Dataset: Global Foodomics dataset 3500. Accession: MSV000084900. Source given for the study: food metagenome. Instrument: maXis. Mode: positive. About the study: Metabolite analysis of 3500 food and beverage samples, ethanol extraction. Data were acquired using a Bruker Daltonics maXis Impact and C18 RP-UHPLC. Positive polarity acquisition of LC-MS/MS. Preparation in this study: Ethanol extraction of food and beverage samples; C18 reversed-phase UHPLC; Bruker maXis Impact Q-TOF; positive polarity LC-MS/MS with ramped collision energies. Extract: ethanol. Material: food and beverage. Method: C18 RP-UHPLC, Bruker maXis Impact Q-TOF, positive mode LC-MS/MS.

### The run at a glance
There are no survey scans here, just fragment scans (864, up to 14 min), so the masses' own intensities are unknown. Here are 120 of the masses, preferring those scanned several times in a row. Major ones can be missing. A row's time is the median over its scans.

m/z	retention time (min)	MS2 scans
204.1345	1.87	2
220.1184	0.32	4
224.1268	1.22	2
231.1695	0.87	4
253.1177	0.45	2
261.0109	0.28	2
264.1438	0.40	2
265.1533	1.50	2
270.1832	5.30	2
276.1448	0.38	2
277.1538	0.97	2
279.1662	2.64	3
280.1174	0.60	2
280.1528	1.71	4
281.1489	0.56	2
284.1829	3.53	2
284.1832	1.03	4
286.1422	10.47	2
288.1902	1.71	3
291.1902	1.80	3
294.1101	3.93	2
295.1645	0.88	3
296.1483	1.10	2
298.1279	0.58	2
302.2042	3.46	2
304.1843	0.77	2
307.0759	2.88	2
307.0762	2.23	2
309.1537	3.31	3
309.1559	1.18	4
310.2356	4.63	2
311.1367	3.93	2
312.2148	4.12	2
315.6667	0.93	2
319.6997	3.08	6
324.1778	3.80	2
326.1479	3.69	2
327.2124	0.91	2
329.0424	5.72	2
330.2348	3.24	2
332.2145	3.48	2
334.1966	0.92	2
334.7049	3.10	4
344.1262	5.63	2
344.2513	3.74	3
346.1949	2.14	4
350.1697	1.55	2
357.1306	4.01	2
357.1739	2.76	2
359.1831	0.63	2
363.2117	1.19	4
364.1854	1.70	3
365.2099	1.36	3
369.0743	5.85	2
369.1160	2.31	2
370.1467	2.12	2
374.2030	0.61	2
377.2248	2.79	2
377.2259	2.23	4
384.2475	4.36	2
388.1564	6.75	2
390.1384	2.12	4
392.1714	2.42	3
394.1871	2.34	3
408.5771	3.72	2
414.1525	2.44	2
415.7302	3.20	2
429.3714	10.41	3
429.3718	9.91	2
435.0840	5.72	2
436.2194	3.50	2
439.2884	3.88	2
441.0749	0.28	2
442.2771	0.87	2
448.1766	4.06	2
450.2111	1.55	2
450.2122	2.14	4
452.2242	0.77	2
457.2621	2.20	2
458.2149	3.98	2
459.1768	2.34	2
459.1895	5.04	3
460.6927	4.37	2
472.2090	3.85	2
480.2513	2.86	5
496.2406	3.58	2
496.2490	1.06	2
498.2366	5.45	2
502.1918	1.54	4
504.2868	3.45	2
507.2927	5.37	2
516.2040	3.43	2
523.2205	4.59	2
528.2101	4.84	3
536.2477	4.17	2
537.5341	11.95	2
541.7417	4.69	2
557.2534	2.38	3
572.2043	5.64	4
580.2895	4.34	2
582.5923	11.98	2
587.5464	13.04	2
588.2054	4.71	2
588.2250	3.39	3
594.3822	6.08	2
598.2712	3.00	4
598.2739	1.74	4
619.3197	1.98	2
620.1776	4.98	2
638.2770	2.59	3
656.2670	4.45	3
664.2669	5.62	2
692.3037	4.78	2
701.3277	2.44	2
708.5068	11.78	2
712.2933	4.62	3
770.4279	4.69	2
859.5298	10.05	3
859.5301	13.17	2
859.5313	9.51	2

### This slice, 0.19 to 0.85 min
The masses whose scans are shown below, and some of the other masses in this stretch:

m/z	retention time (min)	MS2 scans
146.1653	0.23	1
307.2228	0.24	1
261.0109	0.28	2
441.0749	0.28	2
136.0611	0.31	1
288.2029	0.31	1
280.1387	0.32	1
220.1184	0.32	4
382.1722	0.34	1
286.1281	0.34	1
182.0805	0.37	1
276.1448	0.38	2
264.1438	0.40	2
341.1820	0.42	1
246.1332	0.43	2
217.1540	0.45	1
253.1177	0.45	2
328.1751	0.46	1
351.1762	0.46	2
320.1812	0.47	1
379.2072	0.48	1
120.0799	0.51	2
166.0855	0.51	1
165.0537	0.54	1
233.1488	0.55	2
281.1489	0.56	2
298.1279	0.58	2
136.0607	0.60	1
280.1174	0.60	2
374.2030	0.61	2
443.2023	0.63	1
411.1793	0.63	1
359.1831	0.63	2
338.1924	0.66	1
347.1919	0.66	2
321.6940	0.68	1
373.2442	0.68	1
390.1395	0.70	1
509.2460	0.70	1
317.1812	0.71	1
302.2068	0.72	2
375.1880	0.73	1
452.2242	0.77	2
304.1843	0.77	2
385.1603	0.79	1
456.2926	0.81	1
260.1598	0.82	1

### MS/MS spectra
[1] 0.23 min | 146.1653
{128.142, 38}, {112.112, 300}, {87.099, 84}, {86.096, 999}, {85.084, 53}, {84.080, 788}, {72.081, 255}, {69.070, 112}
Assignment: [M+H]+ of C7H19N3, probably spermidine, NCCCCNCCCN.
Peak formulas, by exact mass: 86.096 = C5H12N+ | 72.081 = C4H10N+ (*CCCCN) | 69.070 = C5H9+
Ranked candidates for C7H19N3 [M+H]+: spermidine, NCCCCNCCCN (0.82) | something else (0.18)

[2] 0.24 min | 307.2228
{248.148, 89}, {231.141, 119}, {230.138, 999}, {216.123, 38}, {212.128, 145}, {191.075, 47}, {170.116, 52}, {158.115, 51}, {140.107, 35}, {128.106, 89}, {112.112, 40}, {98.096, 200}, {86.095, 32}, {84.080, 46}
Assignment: Ion formula probably C14H31N2O5+.
Peak formulas, by exact mass: 248.148 = C11H22NO5+ | 230.138 = C11H20NO4+ | 212.128 = C11H18NO3+ | 128.106 = C7H14NO+ | 98.096 = C6H12N+ | 84.080 = C5H10N+
Ranked candidates for C14H31N2O5 [M]+: C[N+](C)(C)CCCCCNC1C(O)OC(CO)C(O)C1O (in silico) (0.09) | C[N+](C)(C)CCCCCNC(C=O)C(O)C(O)C(O)CO (in silico) (0.07) | something else (0.84)

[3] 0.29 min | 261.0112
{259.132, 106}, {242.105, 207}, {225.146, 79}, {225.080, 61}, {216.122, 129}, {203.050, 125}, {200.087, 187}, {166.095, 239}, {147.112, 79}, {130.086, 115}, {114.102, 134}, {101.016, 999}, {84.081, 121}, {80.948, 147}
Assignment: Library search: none. Formula: undetermined. Precursor loses C6H12O6 to 80.948.

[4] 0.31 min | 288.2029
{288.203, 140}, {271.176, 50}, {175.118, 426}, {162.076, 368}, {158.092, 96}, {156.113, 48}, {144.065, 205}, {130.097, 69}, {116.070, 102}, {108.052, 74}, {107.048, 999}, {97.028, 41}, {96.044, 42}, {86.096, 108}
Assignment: Tentatively isoleucylarginine, CCC(C)C(N)C(=O)NC(CCCN=C(N)N)C(=O)O or a related isomer (C12H25N5O3, [M+H]+). Likely class: Carboxylic acids and derivatives.
Peak formulas, by exact mass: 288.203 = C12H26N5O3+ (precursor) | 271.176 = C12H23N4O3+ | 175.118 = C6H15N4O2+ | 158.092 = C6H12N3O2+ | 144.065 = C6H10NO3+ | 130.097 = C5H12N3O+ | 116.070 = C5H10NO2+ | 107.048 = C7H7O+ | 97.028 = C5H5O2+ | 96.044 = C5H6NO+ | 86.096 = C5H12N+
Ranked candidates for C12H25N5O3 [M+H]+: isoleucylarginine, CCC(C)C(N)C(=O)NC(CCCN=C(N)N)C(=O)O (0.32) | LR dipeptide, CC(C)CC(N)C(=O)NC(CCCN=C(N)N)C(=O)O (0.12) | something else (0.56)

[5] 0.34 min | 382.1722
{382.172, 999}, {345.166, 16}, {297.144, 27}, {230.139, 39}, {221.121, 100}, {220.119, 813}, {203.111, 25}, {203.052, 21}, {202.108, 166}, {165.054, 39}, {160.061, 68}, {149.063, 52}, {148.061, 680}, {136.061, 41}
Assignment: [M+H]+ of C16H23N5O6; probably Zeatin-o-glucoside, CC(=CCNc1ncnc2nc[nH]c12)COC1OC(CO)C(O)C(O)C1O or a near isomer.
Peak formulas, by exact mass: 382.172 = C16H24N5O6+ (precursor) | 220.119 = C10H14N5O+ | 202.108 = C10H12N5+ | 165.054 = C9H9O3+ | 160.061 = C7H6N5+ | 148.061 = C6H6N5+

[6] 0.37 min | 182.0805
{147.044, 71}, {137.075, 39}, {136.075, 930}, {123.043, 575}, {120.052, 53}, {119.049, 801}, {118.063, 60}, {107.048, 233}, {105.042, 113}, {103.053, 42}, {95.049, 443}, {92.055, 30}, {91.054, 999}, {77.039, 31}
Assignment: [M+H]+ of Tyrosine (C9H11NO3); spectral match. NC(Cc1ccc(O)cc1)C(=O)O.
Peak formulas, by exact mass: 147.044 = C9H7O2+ | 136.075 = C8H10NO+ tyrosine immonium | 123.043 = C7H7O2+ | 119.049 = C8H7O+ | 118.063 = C8H8N+ | 107.048 = C7H7O+ hydroxybenzyl | 103.053 = C8H7+ | 95.049 = C6H7O+ (*c1ccc(O)cc1) | 91.054 = C7H7+ benzyl/tropylium | 77.039 = C6H5+ phenyl

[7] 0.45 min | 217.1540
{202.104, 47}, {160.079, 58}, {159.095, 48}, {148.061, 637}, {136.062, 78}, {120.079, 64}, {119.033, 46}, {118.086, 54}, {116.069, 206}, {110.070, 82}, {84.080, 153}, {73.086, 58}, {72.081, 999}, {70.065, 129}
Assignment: Ion C10H21N2O3+, likely [M+H]+ of C10H20N2O3; structure open.
Peak formulas, by exact mass: 120.079 = C8H10N+ | 118.086 = C5H12NO2+ | 116.069 = C5H10NO2+ | 84.080 = C5H10N+ | 72.081 = C4H10N+ | 70.065 = C4H8N+

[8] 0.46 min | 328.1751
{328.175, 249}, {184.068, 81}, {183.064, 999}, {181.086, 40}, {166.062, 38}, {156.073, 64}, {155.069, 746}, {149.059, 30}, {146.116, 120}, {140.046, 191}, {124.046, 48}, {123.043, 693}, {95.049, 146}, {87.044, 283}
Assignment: Ion formula probably C16H26NO6+.
Peak formulas, by exact mass: 328.175 = C16H26NO6+ (precursor) | 183.064 = C9H11O4+ | 181.086 = C10H13O3+ | 155.069 = C8H11O3+ | 146.116 = C7H16NO2+ | 123.043 = C7H7O2+ | 95.049 = C6H7O+ | 87.044 = C4H7O2+

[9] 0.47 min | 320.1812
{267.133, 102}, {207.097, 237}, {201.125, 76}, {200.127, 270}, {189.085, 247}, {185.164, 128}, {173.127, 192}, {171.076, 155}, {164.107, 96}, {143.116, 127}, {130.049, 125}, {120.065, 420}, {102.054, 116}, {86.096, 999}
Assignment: Tentatively Ile-Ser-Thr, CCC(C)C(N)C(=O)NC(CO)C(=O)NC(C(=O)O)C(C)O or a related isomer (C13H25N3O6, [M+H]+).
Peak formulas, by exact mass: 267.133 = C13H19N2O4+ | 207.097 = C7H15N2O5+ | 200.127 = C10H18NO3+ | 189.085 = C7H13N2O4+ | 185.164 = C10H21N2O+ | 173.127 = C8H17N2O2+ | 171.076 = C7H11N2O3+ | 164.107 = C10H14NO+ | 143.116 = C7H15N2O+ | 130.049 = C5H8NO3+ | 120.065 = C4H10NO3+ | 102.054 = C4H8NO2+ | 86.096 = C5H12N+
Ranked candidates for C13H25N3O6 [M+H]+: Ile-Ser-Thr, CCC(C)C(N)C(=O)NC(CO)C(=O)NC(C(=O)O)C(C)O (0.40) | something else (0.60)

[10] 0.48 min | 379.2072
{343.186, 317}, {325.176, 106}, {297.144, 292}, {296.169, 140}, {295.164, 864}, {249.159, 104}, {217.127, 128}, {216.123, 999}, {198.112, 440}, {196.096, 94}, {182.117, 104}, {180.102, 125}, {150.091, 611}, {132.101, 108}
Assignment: Ion C16H31N2O8+, likely [M+H]+ of C16H30N2O8; structure open.
Peak formulas, by exact mass: 343.186 = C16H27N2O6+ | 325.176 = C16H25N2O5+ | 297.144 = C14H21N2O5+ | 295.164 = C15H23N2O4+ | 249.159 = C14H21N2O2+ | 216.123 = C10H18NO4+ | 198.112 = C10H16NO3+ | 196.096 = C10H14NO3+ | 182.117 = C10H16NO2+ | 180.102 = C10H14NO2+ | 150.091 = C9H12NO+ | 132.101 = C6H14NO2+

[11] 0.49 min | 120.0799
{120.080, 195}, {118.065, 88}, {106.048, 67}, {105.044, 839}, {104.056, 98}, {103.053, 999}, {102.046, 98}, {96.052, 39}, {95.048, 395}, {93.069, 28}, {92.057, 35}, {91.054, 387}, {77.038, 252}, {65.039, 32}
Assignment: Composition C8H10N+; not identified further. May be an in-source fragment.
Peak formulas, by exact mass: 120.080 = C8H10N+ (precursor) | 103.053 = C8H7+ | 91.054 = C7H7+ | 77.038 = C6H5+

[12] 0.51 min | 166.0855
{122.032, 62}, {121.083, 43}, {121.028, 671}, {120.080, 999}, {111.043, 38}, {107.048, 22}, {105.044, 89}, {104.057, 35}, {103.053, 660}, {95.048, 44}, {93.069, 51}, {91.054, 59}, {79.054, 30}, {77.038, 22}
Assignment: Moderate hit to Phenylalanine, NC(Cc1ccccc1)C(=O)O; C9H11NO2 as [M+H]+. The formula is firmer than the structure.
Peak formulas, by exact mass: 120.080 = C8H10N+ | 103.053 = C8H7+ | 95.048 = C6H7O+ | 93.069 = C7H9+ | 91.054 = C7H7+ | 79.054 = C6H7+

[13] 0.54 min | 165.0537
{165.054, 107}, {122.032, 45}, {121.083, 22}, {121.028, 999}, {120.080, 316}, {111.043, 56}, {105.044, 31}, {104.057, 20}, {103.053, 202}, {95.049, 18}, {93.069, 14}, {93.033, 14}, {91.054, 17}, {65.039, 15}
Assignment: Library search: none. Formula: undetermined. By mass alone: 103.053 C8H7+.

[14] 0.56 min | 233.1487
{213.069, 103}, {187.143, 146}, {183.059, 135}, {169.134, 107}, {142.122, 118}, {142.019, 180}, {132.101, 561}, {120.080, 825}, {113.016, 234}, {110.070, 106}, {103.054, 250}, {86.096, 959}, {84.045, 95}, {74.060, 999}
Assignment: Tentatively Threonylleucine, CC(C)CC(NC(=O)C(N)C(C)O)C(=O)O or a related isomer (C10H20N2O4, [M+H]+).
Peak formulas, by exact mass: 187.143 = C9H19N2O2+ | 169.134 = C9H17N2O+ | 142.122 = C8H16NO+ | 132.101 = C6H14NO2+ | 120.080 = C8H10N+ | 103.054 = C8H7+ | 86.096 = C5H12N+ | 84.045 = C4H6NO+ | 74.060 = C3H8NO+
Ranked candidates for C10H20N2O4 [M+H]+: Threonylleucine, CC(C)CC(NC(=O)C(N)C(C)O)C(=O)O (0.48) | Thr-Ile, CCC(C)C(NC(=O)C(N)C(C)O)C(=O)O (0.07) | something else (0.45)

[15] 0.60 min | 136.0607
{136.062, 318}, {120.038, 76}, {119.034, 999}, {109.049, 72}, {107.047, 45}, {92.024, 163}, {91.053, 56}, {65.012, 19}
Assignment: Composition C5H6N5+; not identified further.
Peak formulas, by exact mass: 136.062 = C5H6N5+ (precursor) | 119.034 = C5H3N4+ | 109.049 = C4H5N4+ | 92.024 = C4H2N3+

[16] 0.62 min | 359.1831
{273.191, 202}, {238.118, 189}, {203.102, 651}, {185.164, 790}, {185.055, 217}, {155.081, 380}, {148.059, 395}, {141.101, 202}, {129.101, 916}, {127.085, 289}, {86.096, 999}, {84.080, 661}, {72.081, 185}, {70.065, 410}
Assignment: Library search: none. Formula: undetermined. By mass alone: 86.096 C5H12N+, 84.080 C5H10N+, 72.081 C4H10N+, 70.065 C4H8N+. Possible markers: 86.096 (leucine or isoleucine immonium), 84.080 (lysine or pipecolate immonium), 70.065 (proline immonium).

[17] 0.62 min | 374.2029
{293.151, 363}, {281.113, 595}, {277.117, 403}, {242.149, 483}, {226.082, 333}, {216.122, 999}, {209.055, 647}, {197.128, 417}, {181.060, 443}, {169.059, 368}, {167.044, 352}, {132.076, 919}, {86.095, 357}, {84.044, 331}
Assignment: Ion C15H28N5O6+, likely [M+H]+ of C15H27N5O6; structure open. Likely class: Polypeptides.
Peak formulas, by exact mass: 281.113 = C13H17N2O5+ | 277.117 = C14H17N2O4+ | 242.149 = C11H20N3O3+ | 216.122 = C10H18NO4+ | 197.128 = C10H17N2O2+ | 181.060 = C8H9N2O3+ | 169.059 = C7H9N2O3+ | 167.044 = C7H7N2O3+ | 132.076 = C4H10N3O2+ | 86.095 = C5H12N+ | 84.044 = C4H6NO+
Ranked candidates for C15H27N5O6 [M+H]+: Asn-Gln-Leu, CC(C)CC(NC(=O)C(CCC(N)=O)NC(=O)C(N)CC(N)=O)C(=O)O (0.30) | Asn-Gln-Ile, CCC(C)C(NC(=O)C(CCC(N)=O)NC(=O)C(N)CC(N)=O)C(=O)O (0.10) | something else (0.60)

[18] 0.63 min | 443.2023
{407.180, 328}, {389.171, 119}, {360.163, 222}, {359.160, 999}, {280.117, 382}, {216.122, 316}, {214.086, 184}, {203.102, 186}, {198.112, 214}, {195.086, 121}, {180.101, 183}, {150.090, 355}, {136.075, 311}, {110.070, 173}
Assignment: Ion C20H31N2O9+, likely [M+H]+ of C20H30N2O9; structure open. A better scan would help confirm this.
Peak formulas, by exact mass: 407.180 = C20H27N2O7+ | 389.171 = C20H25N2O6+ | 359.160 = C19H23N2O5+ | 280.117 = C14H18NO5+ | 216.122 = C10H18NO4+ | 214.086 = C13H12NO2+ | 203.102 = C8H15N2O4+ | 198.112 = C10H16NO3+ | 195.086 = C7H15O6+ | 180.101 = C10H14NO2+ | 150.090 = C9H12NO+ | 136.075 = C8H10NO+
Ranked candidates for C20H30N2O9 [M+H]+: CC(C)C(NCC1(O)OCC(O)C(O)C1O)C(=O)NC(Cc1ccc(O)cc1)C(=O)O (0.13) | CC(C)C(NCC(=O)C(O)C(O)C(O)CO)C(=O)NC(Cc1ccc(O)cc1)C(=O)O (in silico) (0.03) | something else (0.84)

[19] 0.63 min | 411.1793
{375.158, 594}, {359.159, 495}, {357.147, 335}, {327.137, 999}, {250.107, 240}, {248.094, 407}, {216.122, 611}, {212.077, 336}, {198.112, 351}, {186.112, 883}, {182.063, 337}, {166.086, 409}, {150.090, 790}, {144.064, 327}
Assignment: Ion formula probably C16H31N2O8S+. A better scan would help confirm this.
Peak formulas, by exact mass: 375.158 = C16H27N2O6S+ | 357.147 = C16H25N2O5S+ | 327.137 = C15H23N2O4S+ | 248.094 = C10H18NO4S+ | 216.122 = C10H18NO4+ | 198.112 = C10H16NO3+ | 186.112 = C9H16NO3+ | 166.086 = C9H12NO2+ | 150.090 = C9H12NO+ | 144.064 = C6H10NO3+

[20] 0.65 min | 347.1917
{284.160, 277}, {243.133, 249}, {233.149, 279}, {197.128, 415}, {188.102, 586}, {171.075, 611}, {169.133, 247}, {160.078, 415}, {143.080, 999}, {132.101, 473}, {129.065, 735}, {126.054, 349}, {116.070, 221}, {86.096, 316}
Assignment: Ion C14H27N4O6+, likely [M+H]+ of C14H26N4O6; structure open.
Peak formulas, by exact mass: 284.160 = C13H22N3O4+ | 243.133 = C11H19N2O4+ | 233.149 = C10H21N2O4+ | 197.128 = C10H17N2O2+ | 188.102 = C7H14N3O3+ | 171.075 = C7H11N2O3+ | 169.133 = C9H17N2O+ | 143.080 = C6H11N2O2+ | 132.101 = C6H14NO2+ | 129.065 = C5H9N2O2+ | 126.054 = C6H8NO2+ | 116.070 = C5H10NO2+ | 86.096 = C5H12N+
Ranked candidates for C14H26N4O6 [M+H]+: Asn-Thr-Leu, CC(C)CC(NC(=O)C(NC(=O)C(N)CC(N)=O)C(C)O)C(=O)O (0.17) | Asn-Thr-Ile, CCC(C)C(NC(=O)C(NC(=O)C(N)CC(N)=O)C(C)O)C(=O)O (0.05) | something else (0.78)

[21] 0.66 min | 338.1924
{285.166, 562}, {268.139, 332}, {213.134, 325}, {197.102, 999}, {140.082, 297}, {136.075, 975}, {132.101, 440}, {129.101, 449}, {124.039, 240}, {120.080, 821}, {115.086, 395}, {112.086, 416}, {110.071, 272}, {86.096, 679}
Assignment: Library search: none. Formula: undetermined. By mass alone: 120.080 C8H10N+, 115.086 C5H11N2O+, 86.096 C5H12N+. Possible markers: 120.080 (phenylalanine immonium), 86.096 (leucine or isoleucine immonium).

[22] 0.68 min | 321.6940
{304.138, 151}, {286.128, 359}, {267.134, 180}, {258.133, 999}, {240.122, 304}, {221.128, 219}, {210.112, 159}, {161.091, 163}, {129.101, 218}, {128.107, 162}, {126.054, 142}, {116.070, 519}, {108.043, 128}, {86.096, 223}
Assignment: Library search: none. Formula: undetermined. By mass alone: 116.070 C5H10NO2+, 86.096 C5H12N+. Possible markers: 86.096 (leucine or isoleucine immonium).

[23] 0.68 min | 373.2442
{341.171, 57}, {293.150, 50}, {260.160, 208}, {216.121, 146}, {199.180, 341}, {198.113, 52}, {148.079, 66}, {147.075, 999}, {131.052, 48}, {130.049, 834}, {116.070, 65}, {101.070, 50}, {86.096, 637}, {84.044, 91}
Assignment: Ion C17H33N4O5+, likely [M+H]+ of C17H32N4O5; structure open.
Peak formulas, by exact mass: 260.160 = C11H22N3O4+ | 216.121 = C10H18NO4+ | 199.180 = C11H23N2O+ | 147.075 = C5H11N2O3+ | 130.049 = C5H8NO3+ | 116.070 = C5H10NO2+ | 101.070 = C4H9N2O+ | 86.096 = C5H12N+ | 84.044 = C4H6NO+
Ranked candidates for C17H32N4O5 [M+H]+: Leu-Leu-Gln, CC(C)CC(N)C(=O)NC(CC(C)C)C(=O)NC(CCC(N)=O)C(=O)O (0.12) | Ile-Ile-Gln, CCC(C)C(N)C(=O)NC(C(=O)NC(CCC(N)=O)C(=O)O)C(C)CC (0.09) | Leu-Ile-Gln, CCC(C)C(NC(=O)C(N)CC(C)C)C(=O)NC(CCC(N)=O)C(=O)O (0.08) | Ile-Leu-Gln, CCC(C)C(N)C(=O)NC(CC(C)C)C(=O)NC(CCC(N)=O)C(=O)O (0.07) | something else (0.64)

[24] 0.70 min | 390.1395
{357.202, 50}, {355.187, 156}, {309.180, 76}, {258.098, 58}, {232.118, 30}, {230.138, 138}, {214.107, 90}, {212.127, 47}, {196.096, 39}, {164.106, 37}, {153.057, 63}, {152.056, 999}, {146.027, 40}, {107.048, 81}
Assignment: Ion formula probably C17H20N5O6+.
Peak formulas, by exact mass: 258.098 = C12H12N5O2+ | 214.107 = C11H12N5+ | 152.056 = C5H6N5O+ | 107.048 = C7H7O+
Ranked candidates for C17H19N5O6 [M+H]+: N=c1nc(O)c2ncn(C3(Cc4ccc(O)cc4)OC(CO)C(O)C3O)c2[nH]1 (0.06) | Nc1nc(OCc2ccc(O)cc2)c2ncn(C3OC(CO)C(O)C3O)c2n1 (0.04) | something else (0.90)

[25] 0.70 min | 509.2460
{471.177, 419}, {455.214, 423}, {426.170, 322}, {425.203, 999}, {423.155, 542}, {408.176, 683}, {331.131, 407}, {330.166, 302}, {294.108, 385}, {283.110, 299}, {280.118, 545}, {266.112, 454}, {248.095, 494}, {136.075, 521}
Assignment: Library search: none. Formula: undetermined. Precursor loses 3 H2O to 455.214.

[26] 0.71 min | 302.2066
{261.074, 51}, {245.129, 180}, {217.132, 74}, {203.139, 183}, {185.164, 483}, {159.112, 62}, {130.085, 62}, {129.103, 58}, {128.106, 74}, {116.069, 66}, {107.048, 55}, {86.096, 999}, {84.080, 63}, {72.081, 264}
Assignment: Ion formula probably C14H28N3O4+.
Peak formulas, by exact mass: 217.132 = C13H17N2O+ | 203.139 = C9H19N2O3+ | 185.164 = C10H21N2O+ | 159.112 = C7H15N2O2+ | 130.085 = C6H12NO2+ | 128.106 = C7H14NO+ | 116.069 = C5H10NO2+ | 107.048 = C7H7O+ | 86.096 = C5H12N+ | 84.080 = C5H10N+ | 72.081 = C4H10N+
Ranked candidates for C14H27N3O4 [M+H]+: Leu-Val-Ala, CC(C)CC(N)C(=O)NC(C(=O)NC(C)C(=O)O)C(C)C (0.08) | Leu-Ala-Val, CC(C)CC(N)C(=O)NC(C)C(=O)NC(C(=O)O)C(C)C (0.08) | Ile-Val-Ala, CCC(C)C(N)C(=O)NC(C(=O)NC(C)C(=O)O)C(C)C (0.06) | Val-Leu-Ala, CC(C)CC(NC(=O)C(N)C(C)C)C(=O)NC(C)C(=O)O (0.06) | Val-Ile-Ala, CCC(C)C(NC(=O)C(N)C(C)C)C(=O)NC(C)C(=O)O (0.06) | something else (0.66)

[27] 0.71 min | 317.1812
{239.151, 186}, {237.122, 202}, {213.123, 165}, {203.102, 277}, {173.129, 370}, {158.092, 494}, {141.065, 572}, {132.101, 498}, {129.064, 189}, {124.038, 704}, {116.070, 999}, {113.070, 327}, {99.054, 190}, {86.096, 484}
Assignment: Ion C13H25N4O5+, likely [M+H]+ of C13H24N4O5; structure open.
Peak formulas, by exact mass: 237.122 = C12H17N2O3+ | 213.123 = C10H17N2O3+ | 203.102 = C8H15N2O4+ | 173.129 = C8H17N2O2+ | 158.092 = C6H12N3O2+ | 141.065 = C6H9N2O2+ | 132.101 = C6H14NO2+ | 129.064 = C5H9N2O2+ | 124.038 = C6H6NO2+ | 116.070 = C5H10NO2+ | 113.070 = C5H9N2O+ | 99.054 = C4H7N2O+ | 86.096 = C5H12N+

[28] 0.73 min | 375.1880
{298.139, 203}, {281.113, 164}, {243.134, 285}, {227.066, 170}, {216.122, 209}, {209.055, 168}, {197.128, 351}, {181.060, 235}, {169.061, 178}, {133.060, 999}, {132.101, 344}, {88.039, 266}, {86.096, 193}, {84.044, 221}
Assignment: Tentatively Asp-Gln-Leu, CC(C)CC(NC(=O)C(CCC(N)=O)NC(=O)C(N)CC(=O)O)C(=O)O or a related isomer (C15H26N4O7, [M+H]+).
Peak formulas, by exact mass: 281.113 = C13H17N2O5+ | 243.134 = C11H19N2O4+ | 227.066 = C9H11N2O5+ | 216.122 = C10H18NO4+ | 197.128 = C10H17N2O2+ | 181.060 = C8H9N2O3+ | 169.061 = C7H9N2O3+ | 133.060 = C4H9N2O3+ | 132.101 = C6H14NO2+ | 88.039 = C3H6NO2+ | 86.096 = C5H12N+ | 84.044 = C4H6NO+
Ranked candidates for C15H26N4O7 [M+H]+: Asp-Gln-Leu, CC(C)CC(NC(=O)C(CCC(N)=O)NC(=O)C(N)CC(=O)O)C(=O)O (0.30) | Asp-Gln-Ile, CCC(C)C(NC(=O)C(CCC(N)=O)NC(=O)C(N)CC(=O)O)C(=O)O (0.12) | something else (0.58)

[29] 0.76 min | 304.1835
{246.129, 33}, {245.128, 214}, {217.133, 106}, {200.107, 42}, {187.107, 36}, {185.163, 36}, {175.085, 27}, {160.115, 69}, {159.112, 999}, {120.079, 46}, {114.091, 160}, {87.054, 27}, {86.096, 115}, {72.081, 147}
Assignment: Ion C13H26N3O5+, likely [M+H]+ of C13H25N3O5; structure open. A better scan would help confirm this.
Peak formulas, by exact mass: 159.112 = C7H15N2O2+ | 120.079 = C8H10N+ | 114.091 = C6H12NO+ | 86.096 = C5H12N+ | 72.081 = C4H10N+

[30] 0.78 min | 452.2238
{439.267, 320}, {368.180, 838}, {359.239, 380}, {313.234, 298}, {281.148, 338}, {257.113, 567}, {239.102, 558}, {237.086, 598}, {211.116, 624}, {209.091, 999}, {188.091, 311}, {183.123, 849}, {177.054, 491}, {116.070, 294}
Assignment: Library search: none. Formula: undetermined. By mass alone: 116.070 C5H10NO2+.

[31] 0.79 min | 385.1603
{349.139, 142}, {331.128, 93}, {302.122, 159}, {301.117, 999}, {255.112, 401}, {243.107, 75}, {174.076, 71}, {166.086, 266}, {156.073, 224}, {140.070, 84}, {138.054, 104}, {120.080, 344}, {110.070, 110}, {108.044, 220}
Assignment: Ion C17H25N2O8+, likely [M+H]+ of C17H24N2O8; structure open.
Peak formulas, by exact mass: 349.139 = C17H21N2O6+ | 331.128 = C17H19N2O5+ | 301.117 = C16H17N2O4+ | 255.112 = C15H15N2O2+ | 243.107 = C8H19O8+ | 174.076 = C7H12NO4+ | 166.086 = C9H12NO2+ | 140.070 = C7H10NO2+ | 138.054 = C7H8NO2+ | 120.080 = C8H10N+ | 108.044 = C6H6NO+
Ranked candidates for C17H24N2O8 [M+H]+: O=C(CNCC(=O)C(O)C(O)C(O)CO)NC(Cc1ccccc1)C(=O)O (in silico) (0.12) | O=C(CNC1C(O)OC(CO)C(O)C1O)NC(Cc1ccccc1)C(=O)O (in silico) (0.05) | something else (0.83)

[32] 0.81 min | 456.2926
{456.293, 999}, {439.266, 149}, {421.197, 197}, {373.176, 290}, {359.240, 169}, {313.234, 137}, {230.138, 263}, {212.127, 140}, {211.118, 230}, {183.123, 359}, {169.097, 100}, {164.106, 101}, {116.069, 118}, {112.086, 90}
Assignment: Ion C20H38N7O5+, likely [M+H]+ of C20H37N7O5; structure open. Likely class: Polypeptides.
Peak formulas, by exact mass: 456.293 = C20H38N7O5+ (precursor) | 439.266 = C20H35N6O5+ | 212.127 = C11H18NO3+ | 211.118 = C9H15N4O2+ | 183.123 = C8H15N4O+ | 169.097 = C8H13N2O2+ | 164.106 = C10H14NO+ | 116.069 = C5H10NO2+ | 112.086 = C5H10N3+
Ranked candidates for C20H37N7O5 [M+H]+: CCC(C)C(NC(=O)C(C)NC(=O)C(N)CCCNC(=N)N)C(=O)N1CCCC1C(=O)O (in silico) (0.08) | CC(C)CC(NC(=O)C(C)NC(=O)C(N)CCCNC(=N)N)C(=O)N1CCCC1C(=O)O (in silico) (0.03) | something else (0.89)

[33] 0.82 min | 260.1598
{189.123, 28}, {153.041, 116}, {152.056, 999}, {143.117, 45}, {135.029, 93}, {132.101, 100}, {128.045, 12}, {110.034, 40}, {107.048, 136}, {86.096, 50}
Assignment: Composition C11H22N3O4+; not identified further. A better scan would help confirm this. Some main peaks are unassigned, so the spectrum may be mixed.

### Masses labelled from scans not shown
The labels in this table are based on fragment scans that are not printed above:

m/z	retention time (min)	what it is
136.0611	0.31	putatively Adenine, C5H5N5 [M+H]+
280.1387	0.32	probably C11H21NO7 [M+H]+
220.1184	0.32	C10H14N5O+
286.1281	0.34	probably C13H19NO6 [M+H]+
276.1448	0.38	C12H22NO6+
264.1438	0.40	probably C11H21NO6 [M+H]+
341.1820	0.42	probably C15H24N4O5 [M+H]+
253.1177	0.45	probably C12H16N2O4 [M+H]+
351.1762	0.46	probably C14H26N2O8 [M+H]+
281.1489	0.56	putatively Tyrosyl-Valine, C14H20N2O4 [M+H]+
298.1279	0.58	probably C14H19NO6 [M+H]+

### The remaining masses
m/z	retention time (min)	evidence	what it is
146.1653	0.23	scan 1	likely spermidine, C7H19N3 [M+H]+
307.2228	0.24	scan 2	tentatively C14H31N2O5+
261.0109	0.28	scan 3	unknown
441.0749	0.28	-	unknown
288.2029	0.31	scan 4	tentatively isoleucylarginine or an isomer, C12H25N5O3 [M+H]+
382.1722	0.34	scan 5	likely Zeatin-o-glucoside or an isomer, C16H23N5O6 [M+H]+
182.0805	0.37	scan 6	putatively Tyrosine, C9H11NO3 [M+H]+
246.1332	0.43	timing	probably [M+H-H2O]+ of the molecule that gives 264.1438 (C11H21NO6)
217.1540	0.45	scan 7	probably C10H20N2O3 [M+H]+
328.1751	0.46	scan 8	tentatively C16H26NO6+
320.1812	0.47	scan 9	tentatively Ile-Ser-Thr or an isomer, C13H25N3O6 [M+H]+
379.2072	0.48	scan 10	probably C16H30N2O8 [M+H]+
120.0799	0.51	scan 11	C8H10N+
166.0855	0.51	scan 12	tentatively Phenylalanine or an isomer, C9H11NO2 [M+H]+
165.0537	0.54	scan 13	unknown
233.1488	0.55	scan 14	tentatively Threonylleucine or an isomer, C10H20N2O4 [M+H]+
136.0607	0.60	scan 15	C5H6N5+
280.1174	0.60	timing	probably [M+H-H2O]+ of the molecule that gives 298.1279 (C14H19NO6)
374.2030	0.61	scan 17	probably C15H27N5O6 [M+H]+
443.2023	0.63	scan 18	probably C20H30N2O9 [M+H]+
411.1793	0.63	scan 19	tentatively C16H31N2O8S+
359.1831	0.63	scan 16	unknown
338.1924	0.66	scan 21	unknown
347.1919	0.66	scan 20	probably C14H26N4O6 [M+H]+
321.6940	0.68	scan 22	unknown
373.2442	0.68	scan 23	probably C17H32N4O5 [M+H]+
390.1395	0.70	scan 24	tentatively C17H20N5O6+
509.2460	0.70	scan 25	unknown
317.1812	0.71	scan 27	probably C13H24N4O5 [M+H]+
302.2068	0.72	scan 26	tentatively C14H28N3O4+
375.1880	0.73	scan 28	tentatively Asp-Gln-Leu or an isomer, C15H26N4O7 [M+H]+
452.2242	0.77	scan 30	unknown
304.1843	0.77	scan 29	probably C13H25N3O5 [M+H]+
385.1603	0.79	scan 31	probably C17H24N2O8 [M+H]+
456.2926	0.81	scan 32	probably C20H37N7O5 [M+H]+
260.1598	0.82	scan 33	probably C11H22N3O4+ (the spectrum may be mixed)

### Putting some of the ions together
- At 0.40 min, 2 masses probably come from one molecule, C11H21NO6: 264.1438 [M+H]+ and 246.1332 [M+H-H2O]+.
- At 0.58 min, 2 masses probably come from one molecule, C14H19NO6: 298.1279 [M+H]+ and 280.1174 [M+H-H2O]+.